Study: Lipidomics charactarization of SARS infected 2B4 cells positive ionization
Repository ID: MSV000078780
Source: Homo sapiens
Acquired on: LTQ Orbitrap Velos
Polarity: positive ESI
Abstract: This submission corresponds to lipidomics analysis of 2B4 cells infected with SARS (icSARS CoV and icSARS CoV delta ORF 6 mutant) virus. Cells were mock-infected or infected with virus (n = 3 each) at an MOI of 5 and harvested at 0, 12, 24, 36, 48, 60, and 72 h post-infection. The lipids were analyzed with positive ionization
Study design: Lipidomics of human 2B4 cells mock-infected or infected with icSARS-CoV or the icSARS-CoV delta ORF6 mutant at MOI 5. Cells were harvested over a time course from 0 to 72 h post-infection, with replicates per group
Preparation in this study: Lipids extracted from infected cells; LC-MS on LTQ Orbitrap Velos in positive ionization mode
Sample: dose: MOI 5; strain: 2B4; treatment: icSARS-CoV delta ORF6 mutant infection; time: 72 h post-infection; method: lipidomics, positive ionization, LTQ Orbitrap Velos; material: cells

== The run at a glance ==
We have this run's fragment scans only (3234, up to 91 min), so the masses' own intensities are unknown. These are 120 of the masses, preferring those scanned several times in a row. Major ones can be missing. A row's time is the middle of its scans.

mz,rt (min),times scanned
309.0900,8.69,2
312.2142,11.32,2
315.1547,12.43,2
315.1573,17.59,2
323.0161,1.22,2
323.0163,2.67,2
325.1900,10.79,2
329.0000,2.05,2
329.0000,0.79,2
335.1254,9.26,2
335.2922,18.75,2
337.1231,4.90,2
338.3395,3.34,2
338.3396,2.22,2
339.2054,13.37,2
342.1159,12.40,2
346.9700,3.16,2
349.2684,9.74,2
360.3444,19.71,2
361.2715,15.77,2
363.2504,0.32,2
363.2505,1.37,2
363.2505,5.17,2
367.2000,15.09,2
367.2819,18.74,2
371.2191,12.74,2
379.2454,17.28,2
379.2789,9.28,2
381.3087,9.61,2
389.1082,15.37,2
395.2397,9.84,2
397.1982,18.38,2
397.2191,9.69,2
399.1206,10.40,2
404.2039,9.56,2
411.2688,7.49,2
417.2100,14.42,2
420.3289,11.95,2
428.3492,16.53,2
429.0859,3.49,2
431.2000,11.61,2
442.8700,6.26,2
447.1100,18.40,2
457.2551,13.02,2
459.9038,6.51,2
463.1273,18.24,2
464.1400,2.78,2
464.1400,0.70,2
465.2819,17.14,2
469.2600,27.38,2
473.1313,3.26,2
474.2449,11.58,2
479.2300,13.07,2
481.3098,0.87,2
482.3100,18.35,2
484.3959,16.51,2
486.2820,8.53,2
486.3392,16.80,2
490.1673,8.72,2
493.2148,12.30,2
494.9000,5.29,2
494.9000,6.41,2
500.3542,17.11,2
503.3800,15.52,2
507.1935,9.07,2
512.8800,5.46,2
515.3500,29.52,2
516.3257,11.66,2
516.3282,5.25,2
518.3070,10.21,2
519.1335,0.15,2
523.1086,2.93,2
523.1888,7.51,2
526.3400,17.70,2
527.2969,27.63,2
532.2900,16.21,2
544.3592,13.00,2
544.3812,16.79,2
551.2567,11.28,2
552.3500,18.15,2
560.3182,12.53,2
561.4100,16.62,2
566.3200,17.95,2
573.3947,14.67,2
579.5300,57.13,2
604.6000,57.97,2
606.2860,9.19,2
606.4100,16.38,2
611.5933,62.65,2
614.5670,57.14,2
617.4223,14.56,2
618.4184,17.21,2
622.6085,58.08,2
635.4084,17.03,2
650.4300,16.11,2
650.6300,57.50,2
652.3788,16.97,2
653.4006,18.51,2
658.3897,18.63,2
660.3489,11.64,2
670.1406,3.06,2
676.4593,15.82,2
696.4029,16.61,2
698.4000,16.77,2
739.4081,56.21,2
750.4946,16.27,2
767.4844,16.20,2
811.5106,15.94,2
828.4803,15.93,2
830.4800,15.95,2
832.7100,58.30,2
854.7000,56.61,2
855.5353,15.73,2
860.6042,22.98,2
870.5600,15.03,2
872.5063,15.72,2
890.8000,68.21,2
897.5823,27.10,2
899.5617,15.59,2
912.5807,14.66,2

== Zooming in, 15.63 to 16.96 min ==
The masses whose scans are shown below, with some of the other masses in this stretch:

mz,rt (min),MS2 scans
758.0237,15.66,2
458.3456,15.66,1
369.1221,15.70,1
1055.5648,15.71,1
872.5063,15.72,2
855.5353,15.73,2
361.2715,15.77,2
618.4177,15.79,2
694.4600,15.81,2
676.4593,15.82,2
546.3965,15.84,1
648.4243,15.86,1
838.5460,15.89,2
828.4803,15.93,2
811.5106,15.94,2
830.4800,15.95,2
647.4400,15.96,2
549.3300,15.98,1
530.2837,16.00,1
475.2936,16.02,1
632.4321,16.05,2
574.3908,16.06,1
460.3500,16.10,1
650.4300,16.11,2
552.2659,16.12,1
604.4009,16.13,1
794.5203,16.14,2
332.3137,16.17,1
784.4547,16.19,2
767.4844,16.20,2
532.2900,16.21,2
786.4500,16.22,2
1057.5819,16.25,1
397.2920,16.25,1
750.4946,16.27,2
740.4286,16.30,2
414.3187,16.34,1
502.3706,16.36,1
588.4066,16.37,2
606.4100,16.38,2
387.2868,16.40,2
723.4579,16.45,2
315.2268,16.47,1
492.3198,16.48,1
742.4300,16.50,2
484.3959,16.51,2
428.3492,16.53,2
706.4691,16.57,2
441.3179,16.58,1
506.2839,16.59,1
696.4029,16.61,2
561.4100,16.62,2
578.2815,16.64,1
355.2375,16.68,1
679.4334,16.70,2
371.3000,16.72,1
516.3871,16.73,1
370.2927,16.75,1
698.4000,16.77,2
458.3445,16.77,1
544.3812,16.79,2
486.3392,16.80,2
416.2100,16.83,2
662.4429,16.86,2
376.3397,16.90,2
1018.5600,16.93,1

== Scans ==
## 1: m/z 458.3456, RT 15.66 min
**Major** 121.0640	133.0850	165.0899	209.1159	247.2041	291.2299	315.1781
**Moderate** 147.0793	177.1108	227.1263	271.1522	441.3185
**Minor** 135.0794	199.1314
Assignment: [M+NH4]+ of C25H44O6; a weak lead is CCCCCCC(C)(C)c1ccc(OCCOCCOCCOCCOCCO)cc1 or something close to it. This scan alone may not settle the call.
Ranked candidates for C25H44O6 [M+NH4]+: CCCCCCC(C)(C)c1ccc(OCCOCCOCCOCCOCCO)cc1 (39%) | CCCCCCCCCc1ccc(OCCOCCOCCOCCOCCO)cc1 (10%) | CCCCCC(C)(CC)c1ccc(OCCOCCOCCOCCOCCO)cc1 (4%) | CCC(C)CCC(CC)c1ccc(OCCOCCOCCOCCOCCO)cc1 (4%) | not listed (43%)
Peak formulas, by exact mass: m/z 121.0640 C8H9O+ | m/z 147.0793 C10H11O+ | m/z 165.0899 C10H13O2+ | m/z 209.1159 C12H17O3+ | m/z 227.1263 C12H19O4+ | m/z 247.2041 C17H27O+ | m/z 271.1522 C14H23O5+ | m/z 315.1781 C16H27O6+ | m/z 441.3185 C25H45O6+

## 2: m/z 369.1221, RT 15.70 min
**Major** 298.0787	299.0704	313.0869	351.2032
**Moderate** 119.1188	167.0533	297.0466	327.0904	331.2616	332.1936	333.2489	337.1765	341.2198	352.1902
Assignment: Ion formula C21H22O4P+; adduct and structure open. This scan alone may not settle the call.

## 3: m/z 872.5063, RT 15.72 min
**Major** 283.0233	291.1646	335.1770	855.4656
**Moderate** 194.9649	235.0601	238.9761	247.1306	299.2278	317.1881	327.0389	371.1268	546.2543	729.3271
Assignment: Best ion formula, uncertain: C48H74NO13+. This scan alone may not settle the call.
Peak formulas, by exact mass: m/z 235.0601 C12H11O5+ | m/z 247.1306 C15H19O3+ | m/z 317.1881 C23H25O+ | m/z 335.1770 C26H23+ | m/z 371.1268 C24H19O4+ | m/z 546.2543 C25H40NO12+

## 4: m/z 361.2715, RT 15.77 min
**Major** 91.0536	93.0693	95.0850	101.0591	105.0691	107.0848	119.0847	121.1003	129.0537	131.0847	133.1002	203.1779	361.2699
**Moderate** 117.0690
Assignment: Ion formula C23H37O3+; adduct and structure open.
Peak formulas, by exact mass: m/z 91.0536 C7H7+ | m/z 93.0693 C7H9+ | m/z 95.0850 C7H11+ | m/z 101.0591 C5H9O2+ | m/z 105.0691 C8H9+ | m/z 107.0848 C8H11+ | m/z 117.0690 C9H9+ | m/z 119.0847 C9H11+ | m/z 121.1003 C9H13+ | m/z 129.0537 C6H9O3+ | m/z 131.0847 C10H11+ | m/z 133.1002 C10H13+ | m/z 203.1779 C15H23+ | m/z 361.2699 C23H37O3+ precursor

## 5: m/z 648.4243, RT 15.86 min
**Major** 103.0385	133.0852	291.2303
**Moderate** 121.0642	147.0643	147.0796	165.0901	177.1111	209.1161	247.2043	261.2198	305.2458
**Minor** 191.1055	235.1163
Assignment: Ion C33H62NO11+, likely [M+NH4]+ of C33H58O11; structure open.
Ranked candidates for C33H58O11 [M+NH4]+: CCCCCCCCCc1ccc(OCCOCCOCCOCCOCCOCCOCCOCCOCC(=O)O)cc1 (in silico) (19%) | CCC(C)CCC(CC)c1ccc(OCCOCCOCCOCCOCCOCCOCCOCCOCC(=O)O)cc1 (5%) | not listed (76%)
Peak formulas, by exact mass: m/z 103.0385 C4H7O3+ | m/z 121.0642 C8H9O+ | m/z 133.0852 C6H13O3+ | m/z 147.0643 C6H11O4+ | m/z 147.0796 C10H11O+ | m/z 165.0901 C10H13O2+ | m/z 177.1111 C8H17O4+ | m/z 209.1161 C12H17O3+ | m/z 247.2043 C17H27O+ | m/z 261.2198 C18H29O+ | m/z 291.2303 C19H31O2+ | m/z 305.2458 C20H33O2+

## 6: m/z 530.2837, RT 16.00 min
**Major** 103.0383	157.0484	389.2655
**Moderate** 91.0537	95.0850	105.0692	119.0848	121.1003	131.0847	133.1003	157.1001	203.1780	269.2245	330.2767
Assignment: Ion formula C26H45NO8P+; adduct and structure open. This scan alone may not settle the call.
Peak formulas, by exact mass: m/z 91.0537 C7H7+ | m/z 95.0850 C7H11+ | m/z 103.0383 C4H7O3+ | m/z 105.0692 C8H9+ | m/z 119.0848 C9H11+ | m/z 121.1003 C9H13+ | m/z 131.0847 C10H11+ | m/z 133.1003 C10H13+ | m/z 157.0484 C7H9O4+ | m/z 157.1001 C12H13+ | m/z 203.1780 C15H23+ | m/z 269.2245 C20H29+ | m/z 330.2767 C22H36NO+ | m/z 389.2655 C24H37O4+

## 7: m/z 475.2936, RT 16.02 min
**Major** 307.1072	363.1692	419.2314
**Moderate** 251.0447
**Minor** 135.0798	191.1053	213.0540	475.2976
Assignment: Ion C28H44O4P+, likely [M+H]+ of C28H43O4P; structure open.
Ranked candidates for C28H43O4P [M+H]+: bis(2,4-ditert-butylphenyl) hydrogen phosphate, CC(C)(C)c1ccc(OP(=O)(O)Oc2ccc(C(C)(C)C)cc2C(C)(C)C)c(C(C)(C)C)c1 (36%) | not listed (64%)
Peak formulas, by exact mass: m/z 251.0447 C12H12O4P+ | m/z 307.1072 C16H20O4P+ | m/z 363.1692 C20H28O4P+ | m/z 419.2314 C24H36O4P+ | m/z 475.2976 C28H44O4P+ precursor

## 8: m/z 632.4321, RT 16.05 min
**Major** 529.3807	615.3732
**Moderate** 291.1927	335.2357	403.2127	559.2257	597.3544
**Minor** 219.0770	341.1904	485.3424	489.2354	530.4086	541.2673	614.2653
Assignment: Best ion formula, uncertain: C33H62NO10+. This scan alone may not settle the call.

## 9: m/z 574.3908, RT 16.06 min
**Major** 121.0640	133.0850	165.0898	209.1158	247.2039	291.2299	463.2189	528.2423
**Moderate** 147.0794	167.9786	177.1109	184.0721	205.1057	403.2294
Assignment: Tentatively CCCCCCCCCc1ccc(OCCOCCOCCOCCOCCOCCOCCC(=O)O)cc1 (C30H52O9, [M+NH4]+).
Ranked candidates for C30H52O9 [M+NH4]+: CCCCCCCCCc1ccc(OCCOCCOCCOCCOCCOCCOCCC(=O)O)cc1 (56%) | CCCCCCCCCc1ccc(OCCOCCOCCOCCOCCOCCOCC(=O)OC)cc1 (4%) | not listed (40%)
Peak formulas, by exact mass: m/z 121.0640 C8H9O+ | m/z 133.0850 C6H13O3+ | m/z 147.0794 C10H11O+ | m/z 165.0898 C10H13O2+ | m/z 167.9786 C2H2NO8+ | m/z 177.1109 C8H17O4+ | m/z 205.1057 C9H17O5+ | m/z 209.1158 C12H17O3+ | m/z 247.2039 C17H27O+ | m/z 291.2299 C19H31O2+ | m/z 403.2294 C20H35O8+

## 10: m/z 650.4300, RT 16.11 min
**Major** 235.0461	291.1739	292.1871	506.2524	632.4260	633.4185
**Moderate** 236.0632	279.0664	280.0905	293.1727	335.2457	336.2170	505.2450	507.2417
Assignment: Best ion formula, uncertain: C40H60NO6+. This scan alone may not settle the call.
Peak formulas, by exact mass: m/z 291.1739 C21H23O+ | m/z 293.1727 C17H25O4+ | m/z 336.2170 C19H30NO4+ | m/z 632.4260 C40H58NO5+ | m/z 633.4185 C40H57O6+

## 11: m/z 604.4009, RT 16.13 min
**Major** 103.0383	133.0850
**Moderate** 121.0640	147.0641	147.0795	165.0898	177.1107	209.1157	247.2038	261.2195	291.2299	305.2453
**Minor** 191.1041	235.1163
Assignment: Ion C31H58NO10+, likely [M+NH4]+ of C31H54O10; structure open.
Ranked candidates for C31H54O10 [M+NH4]+: CCCCCCCCCc1ccc(OCCOCCOCCOCCOCCOCCOCCOCC(=O)O)cc1 (52%) | CCC(C)CCC(CC)c1ccc(OCCOCCOCCOCCOCCOCCOCCOCC(=O)O)cc1 (6%) | not listed (42%)
Peak formulas, by exact mass: m/z 103.0383 C4H7O3+ | m/z 121.0640 C8H9O+ | m/z 133.0850 C6H13O3+ | m/z 147.0641 C6H11O4+ | m/z 147.0795 C10H11O+ | m/z 165.0898 C10H13O2+ | m/z 177.1107 C8H17O4+ | m/z 209.1157 C12H17O3+ | m/z 247.2038 C17H27O+ | m/z 261.2195 C18H29O+ | m/z 291.2299 C19H31O2+ | m/z 305.2453 C20H33O2+

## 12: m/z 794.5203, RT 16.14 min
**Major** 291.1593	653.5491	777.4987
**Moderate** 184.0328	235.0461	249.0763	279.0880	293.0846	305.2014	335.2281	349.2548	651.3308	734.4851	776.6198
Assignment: Ion formula C40H76NO14+; adduct and structure open. This scan alone may not settle the call.
Peak formulas, by exact mass: m/z 249.0763 C13H13O5+ | m/z 291.1593 C17H23O4+ | m/z 293.0846 C11H17O9+ | m/z 777.4987 C40H73O14+

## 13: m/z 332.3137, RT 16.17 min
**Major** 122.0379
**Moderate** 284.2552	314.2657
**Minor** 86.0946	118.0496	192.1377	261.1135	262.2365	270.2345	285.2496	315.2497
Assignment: Ion formula C19H42NO3+; adduct and structure open. This scan alone may not settle the call. Much of the strong signal is not assigned to this ion.

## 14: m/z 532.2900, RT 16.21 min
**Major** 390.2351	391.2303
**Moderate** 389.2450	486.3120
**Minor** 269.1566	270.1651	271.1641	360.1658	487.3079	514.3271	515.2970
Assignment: Formula candidates: C26H46NO8S+, score 0.20.

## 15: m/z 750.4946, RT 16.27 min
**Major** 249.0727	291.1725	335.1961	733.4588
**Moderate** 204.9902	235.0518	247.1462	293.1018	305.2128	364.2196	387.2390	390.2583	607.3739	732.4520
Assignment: Ion formula C38H72NO13+; adduct and structure open. Class: Phenol ethers. This scan alone may not settle the call.
Peak formulas, by exact mass: m/z 247.1462 C19H19+ | m/z 249.0727 C13H13O5+ | m/z 291.1725 C21H23O+ | m/z 293.1018 C15H17O6+ | m/z 335.1961 C23H27O2+

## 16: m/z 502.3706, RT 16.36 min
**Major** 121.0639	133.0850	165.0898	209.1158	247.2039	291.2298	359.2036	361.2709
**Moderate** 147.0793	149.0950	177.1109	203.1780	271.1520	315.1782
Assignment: [M+NH4]+ of C27H48O7; a weak lead is CCCCCCCCCc1ccc(OCCOCCOCCOCCOCCOCCO)cc1 or something close to it. This scan alone may not settle the call.
Ranked candidates for C27H48O7 [M+NH4]+: CCCCCCCCCc1ccc(OCCOCCOCCOCCOCCOCCO)cc1 (33%) | CCCCCCC(C)(C)c1ccc(OCCOCCOCCOCCOCCOCCO)cc1 (26%) | CCC(C)CCC(CC)c1ccc(OCCOCCOCCOCCOCCOCCO)cc1 (3%) | not listed (38%)
Peak formulas, by exact mass: m/z 121.0639 C8H9O+ | m/z 147.0793 C10H11O+ | m/z 149.0950 C10H13O+ | m/z 165.0898 C10H13O2+ | m/z 203.1780 C15H23+ | m/z 209.1158 C12H17O3+ | m/z 247.2039 C17H27O+ | m/z 271.1520 C14H23O5+ | m/z 315.1782 C16H27O6+ | m/z 359.2036 C18H31O7+

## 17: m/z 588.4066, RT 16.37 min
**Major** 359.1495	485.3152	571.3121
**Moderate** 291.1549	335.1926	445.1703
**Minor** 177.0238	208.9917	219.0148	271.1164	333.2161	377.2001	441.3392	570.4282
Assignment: Best ion formula, uncertain: C31H58NO9+. This scan alone may not settle the call.

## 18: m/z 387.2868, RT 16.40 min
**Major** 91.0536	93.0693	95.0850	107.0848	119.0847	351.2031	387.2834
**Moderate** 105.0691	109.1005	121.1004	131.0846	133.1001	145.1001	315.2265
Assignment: Ion formula C25H39O3+; adduct and structure open.
Peak formulas, by exact mass: m/z 91.0536 C7H7+ | m/z 93.0693 C7H9+ | m/z 95.0850 C7H11+ | m/z 105.0691 C8H9+ | m/z 107.0848 C8H11+ | m/z 109.1005 C8H13+ | m/z 119.0847 C9H11+ | m/z 121.1004 C9H13+ | m/z 131.0846 C10H11+ | m/z 133.1001 C10H13+ | m/z 145.1001 C11H13+ | m/z 387.2834 C25H39O3+ precursor

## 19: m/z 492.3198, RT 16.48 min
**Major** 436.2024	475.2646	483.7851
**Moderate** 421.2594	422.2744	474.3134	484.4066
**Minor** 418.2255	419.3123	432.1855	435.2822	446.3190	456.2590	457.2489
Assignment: Best ion formula, uncertain: C28H47NO4P+. This ion alone may not settle the call. Much of the strong signal is not assigned to this ion.

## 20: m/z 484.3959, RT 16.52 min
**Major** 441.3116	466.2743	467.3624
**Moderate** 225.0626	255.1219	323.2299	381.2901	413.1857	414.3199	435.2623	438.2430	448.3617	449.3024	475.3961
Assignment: Best ion formula, uncertain: C28H54NO5+. This scan alone may not settle the call. Much of the strong signal is not assigned to this ion.

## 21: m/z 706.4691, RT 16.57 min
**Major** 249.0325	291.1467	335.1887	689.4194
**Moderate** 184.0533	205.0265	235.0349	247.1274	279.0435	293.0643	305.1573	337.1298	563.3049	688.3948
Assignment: Best ion formula, uncertain: C36H68NO12+. This scan alone may not settle the call.

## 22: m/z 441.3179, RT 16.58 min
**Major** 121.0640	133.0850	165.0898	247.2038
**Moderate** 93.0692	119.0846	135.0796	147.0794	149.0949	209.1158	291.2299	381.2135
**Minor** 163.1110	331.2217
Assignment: Ion C25H45O6+, likely [M+H]+ of C25H44O6; structure open. This scan alone may not settle the call.
Ranked candidates for C25H44O6 [M+H]+: CCCCCCC(C)(C)c1ccc(OCCOCCOCCOCCOCCO)cc1 (19%) | CCCCCCCCCc1ccc(OCCOCCOCCOCCOCCO)cc1 (18%) | not listed (63%)
Peak formulas, by exact mass: m/z 93.0692 C7H9+ | m/z 119.0846 C9H11+ | m/z 121.0640 C8H9O+ | m/z 135.0796 C9H11O+ | m/z 147.0794 C10H11O+ | m/z 149.0949 C10H13O+ | m/z 165.0898 C10H13O2+ | m/z 209.1158 C12H17O3+ | m/z 247.2038 C17H27O+ | m/z 291.2299 C19H31O2+

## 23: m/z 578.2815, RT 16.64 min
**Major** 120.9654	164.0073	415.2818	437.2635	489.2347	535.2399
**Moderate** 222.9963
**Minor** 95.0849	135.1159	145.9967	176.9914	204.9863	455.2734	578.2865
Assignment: Best ion formula, uncertain: C28H46NNaO8P+.
Peak formulas, by exact mass: m/z 145.9967 C2H6NNaO3P+ | m/z 164.0073 C2H8NNaO4P+ | m/z 222.9963 C4H9NaO7P+ | m/z 437.2635 C26H38NaO4+ | m/z 535.2399 C26H41NaO8P+ | m/z 578.2865 C28H46NNaO8P+ precursor

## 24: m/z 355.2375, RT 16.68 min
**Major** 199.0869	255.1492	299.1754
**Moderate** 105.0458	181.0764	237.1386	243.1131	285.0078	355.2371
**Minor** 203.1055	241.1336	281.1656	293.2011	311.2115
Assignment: Reads as calcium adduct ion (CaC18H37NO3+).

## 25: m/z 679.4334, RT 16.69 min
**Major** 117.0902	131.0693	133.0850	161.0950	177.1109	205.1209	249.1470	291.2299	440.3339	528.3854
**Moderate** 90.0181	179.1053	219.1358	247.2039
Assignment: Best ion formula, uncertain: C33H63N2O12+.
Peak formulas, by exact mass: m/z 90.0181 C2H4NO3+ | m/z 117.0902 C6H13O2+ | m/z 131.0693 C6H11O3+ | m/z 133.0850 C6H13O3+ | m/z 161.0950 C11H13O+ | m/z 177.1109 C8H17O4+ | m/z 179.1053 C11H15O2+ | m/z 205.1209 C13H17O2+ | m/z 219.1358 C14H19O2+ | m/z 247.2039 C17H27O+ | m/z 249.1470 C15H21O3+ | m/z 440.3339 C25H46NO5+ | m/z 528.3854 C29H54NO7+

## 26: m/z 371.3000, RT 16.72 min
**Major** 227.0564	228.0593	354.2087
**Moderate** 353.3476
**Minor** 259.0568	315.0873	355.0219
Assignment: Best ion formula, uncertain: C21H40NO4+. The selected precursor is its M+1 isotope peak.

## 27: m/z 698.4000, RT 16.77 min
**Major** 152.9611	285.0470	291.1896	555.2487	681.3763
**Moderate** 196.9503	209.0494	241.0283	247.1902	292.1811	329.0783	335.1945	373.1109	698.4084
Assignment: Losses from the precursor: NH3 to 681.3763. Formula candidates: C34H62NNaO10P+, score 0.23.

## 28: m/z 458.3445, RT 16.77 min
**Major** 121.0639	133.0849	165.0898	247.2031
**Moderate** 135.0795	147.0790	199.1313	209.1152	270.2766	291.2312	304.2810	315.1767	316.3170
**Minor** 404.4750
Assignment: [M+NH4]+ of C25H44O6; a weak lead is CCCCCCC(C)(C)c1ccc(OCCOCCOCCOCCOCCO)cc1 or something close to it.
Ranked candidates for C25H44O6 [M+NH4]+: CCCCCCC(C)(C)c1ccc(OCCOCCOCCOCCOCCO)cc1 (31%) | CCCCCCCCCc1ccc(OCCOCCOCCOCCOCCO)cc1 (11%) | CCCCCC(C)(CC)c1ccc(OCCOCCOCCOCCOCCO)cc1 (4%) | CCC(C)CCC(CC)c1ccc(OCCOCCOCCOCCOCCO)cc1 (4%) | not listed (50%)
Peak formulas, by exact mass: m/z 121.0639 C8H9O+ | m/z 135.0795 C9H11O+ | m/z 147.0790 C10H11O+ | m/z 165.0898 C10H13O2+ | m/z 199.1313 C11H19O3+ | m/z 209.1152 C12H17O3+ | m/z 247.2031 C17H27O+ | m/z 270.2766 C17H36NO+ | m/z 304.2810 C17H38NO3+ | m/z 315.1767 C16H27O6+ | m/z 316.3170 C19H42NO2+

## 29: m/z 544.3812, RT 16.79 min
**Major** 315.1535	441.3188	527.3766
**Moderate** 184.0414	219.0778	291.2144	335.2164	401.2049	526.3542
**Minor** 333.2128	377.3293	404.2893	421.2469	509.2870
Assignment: Best ion formula, uncertain: C29H54NO8+. This scan alone may not settle the call.
Peak formulas, by exact mass: m/z 219.0778 C16H11O+ | m/z 291.2144 C15H31O5+ | m/z 441.3188 C25H45O6+

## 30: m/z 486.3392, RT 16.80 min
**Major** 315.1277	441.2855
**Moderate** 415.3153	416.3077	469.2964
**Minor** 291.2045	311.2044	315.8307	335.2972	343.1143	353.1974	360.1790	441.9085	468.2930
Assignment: Ion C26H48NO7+, likely [M+NH4]+ of C26H44O7; structure open. This scan alone may not settle the call.
Ranked candidates for C26H44O7 [M+NH4]+: CCCCCCCCCc1ccc(OCCOCCOCCOCCOCCC(=O)O)cc1 (21%) | not listed (79%)
Peak formulas, by exact mass: m/z 441.2855 C24H41O7+

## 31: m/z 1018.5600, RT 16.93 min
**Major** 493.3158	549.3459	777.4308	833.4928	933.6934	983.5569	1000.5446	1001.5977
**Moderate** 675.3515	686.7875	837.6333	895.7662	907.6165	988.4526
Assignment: Losses from the precursor: H2O to 1000.5446.

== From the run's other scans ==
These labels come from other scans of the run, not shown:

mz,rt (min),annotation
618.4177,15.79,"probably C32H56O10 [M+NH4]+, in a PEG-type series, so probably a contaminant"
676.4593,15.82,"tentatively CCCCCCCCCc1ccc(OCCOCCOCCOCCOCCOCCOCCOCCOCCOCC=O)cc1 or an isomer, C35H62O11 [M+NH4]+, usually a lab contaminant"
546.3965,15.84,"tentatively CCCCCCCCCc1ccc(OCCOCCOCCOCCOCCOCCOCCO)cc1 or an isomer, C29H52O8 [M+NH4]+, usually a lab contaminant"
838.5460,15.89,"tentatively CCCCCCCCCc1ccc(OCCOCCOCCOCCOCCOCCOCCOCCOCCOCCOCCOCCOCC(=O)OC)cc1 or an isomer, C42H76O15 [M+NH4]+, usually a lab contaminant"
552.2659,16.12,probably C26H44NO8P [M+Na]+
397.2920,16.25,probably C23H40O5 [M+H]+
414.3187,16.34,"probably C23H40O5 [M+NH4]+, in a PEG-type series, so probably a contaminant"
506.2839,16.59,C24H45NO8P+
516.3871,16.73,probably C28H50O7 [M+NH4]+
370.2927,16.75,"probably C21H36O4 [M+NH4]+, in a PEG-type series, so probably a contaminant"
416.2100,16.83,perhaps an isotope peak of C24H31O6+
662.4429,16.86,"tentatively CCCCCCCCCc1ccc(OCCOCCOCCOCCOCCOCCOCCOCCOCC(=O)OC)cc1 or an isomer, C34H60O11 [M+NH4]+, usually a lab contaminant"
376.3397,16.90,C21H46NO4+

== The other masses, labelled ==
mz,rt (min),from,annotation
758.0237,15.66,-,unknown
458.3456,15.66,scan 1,"tentatively CCCCCCC(C)(C)c1ccc(OCCOCCOCCOCCOCCO)cc1 or an isomer, C25H44O6 [M+NH4]+, usually a lab contaminant"
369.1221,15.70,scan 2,probably C21H22O4P+
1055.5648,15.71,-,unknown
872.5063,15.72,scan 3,"tentatively C48H74NO13+, in a PEG-type series, so probably a contaminant"
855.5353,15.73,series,"probably a PEG-type polymer or detergent, in a series with steps of C2H4O"
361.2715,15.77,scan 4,C23H37O3+
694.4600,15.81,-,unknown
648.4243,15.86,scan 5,"probably C33H58O11 [M+NH4]+, in a PEG-type series, so probably a contaminant"
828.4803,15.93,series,"probably a PEG-type polymer or detergent, in a series with steps of C2H4O"
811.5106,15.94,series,"probably a PEG-type polymer or detergent, in a series with steps of C2H4O"
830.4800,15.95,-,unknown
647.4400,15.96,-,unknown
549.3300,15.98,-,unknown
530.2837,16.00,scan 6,probably C26H45NO8P+
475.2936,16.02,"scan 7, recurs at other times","probably C28H43O4P [M+H]+ (perhaps background, or a peak's tail)"
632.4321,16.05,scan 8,"tentatively C33H62NO10+, in a PEG-type series, so probably a contaminant"
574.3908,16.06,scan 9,"tentatively CCCCCCCCCc1ccc(OCCOCCOCCOCCOCCOCCOCCC(=O)O)cc1, C30H52O9 [M+NH4]+, usually a lab contaminant"
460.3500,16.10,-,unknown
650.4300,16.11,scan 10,tentatively C40H60NO6+
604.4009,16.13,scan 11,"probably C31H54O10 [M+NH4]+, in a PEG-type series, so probably a contaminant"
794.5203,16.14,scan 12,"probably C40H76NO14+, in a PEG-type series, so probably a contaminant"
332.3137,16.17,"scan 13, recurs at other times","probably C19H42NO3+ (the spectrum may be mixed) (perhaps background, or a peak's tail)"
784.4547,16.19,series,"probably a PEG-type polymer or detergent, in a series with steps of C2H4O"
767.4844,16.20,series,"probably a PEG-type polymer or detergent, in a series with steps of C2H4O"
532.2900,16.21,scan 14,unknown
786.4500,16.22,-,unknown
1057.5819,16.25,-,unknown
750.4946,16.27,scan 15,"probably C38H72NO13+, in a PEG-type series, so probably a contaminant"
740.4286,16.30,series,"probably a PEG-type polymer or detergent, in a series with steps of C2H4O"
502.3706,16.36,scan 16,"tentatively CCCCCCCCCc1ccc(OCCOCCOCCOCCOCCOCCO)cc1 or an isomer, C27H48O7 [M+NH4]+, usually a lab contaminant"
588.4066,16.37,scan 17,"tentatively C31H58NO9+, in a PEG-type series, so probably a contaminant"
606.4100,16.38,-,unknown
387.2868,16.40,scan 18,C25H39O3+
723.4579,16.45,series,"probably a PEG-type polymer or detergent, in a series with steps of C2H4O"
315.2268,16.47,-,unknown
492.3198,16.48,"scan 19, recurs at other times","tentatively C28H47NO4P+ (the spectrum may be mixed) (perhaps background, or a peak's tail)"
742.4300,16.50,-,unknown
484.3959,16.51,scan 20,tentatively C28H54NO5+ (the spectrum may be mixed)
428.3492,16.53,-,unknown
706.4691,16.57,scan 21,"tentatively C36H68NO12+, in a PEG-type series, so probably a contaminant"
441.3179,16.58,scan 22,probably C25H44O6 [M+H]+
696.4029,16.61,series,"probably a PEG-type polymer or detergent, in a series with steps of C2H4O"
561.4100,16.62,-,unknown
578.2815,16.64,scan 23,tentatively C28H46NNaO8P+
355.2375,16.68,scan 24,probably a calcium adduct ion
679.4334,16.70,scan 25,tentatively C33H63N2O12+
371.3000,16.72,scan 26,perhaps an isotope peak of C21H40NO4+
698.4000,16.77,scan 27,unknown
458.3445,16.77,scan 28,"tentatively CCCCCCC(C)(C)c1ccc(OCCOCCOCCOCCOCCO)cc1 or an isomer, C25H44O6 [M+NH4]+, usually a lab contaminant"
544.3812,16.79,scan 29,"tentatively C29H54NO8+, in a PEG-type series, so probably a contaminant"
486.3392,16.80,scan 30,probably C26H44O7 [M+NH4]+
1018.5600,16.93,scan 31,unknown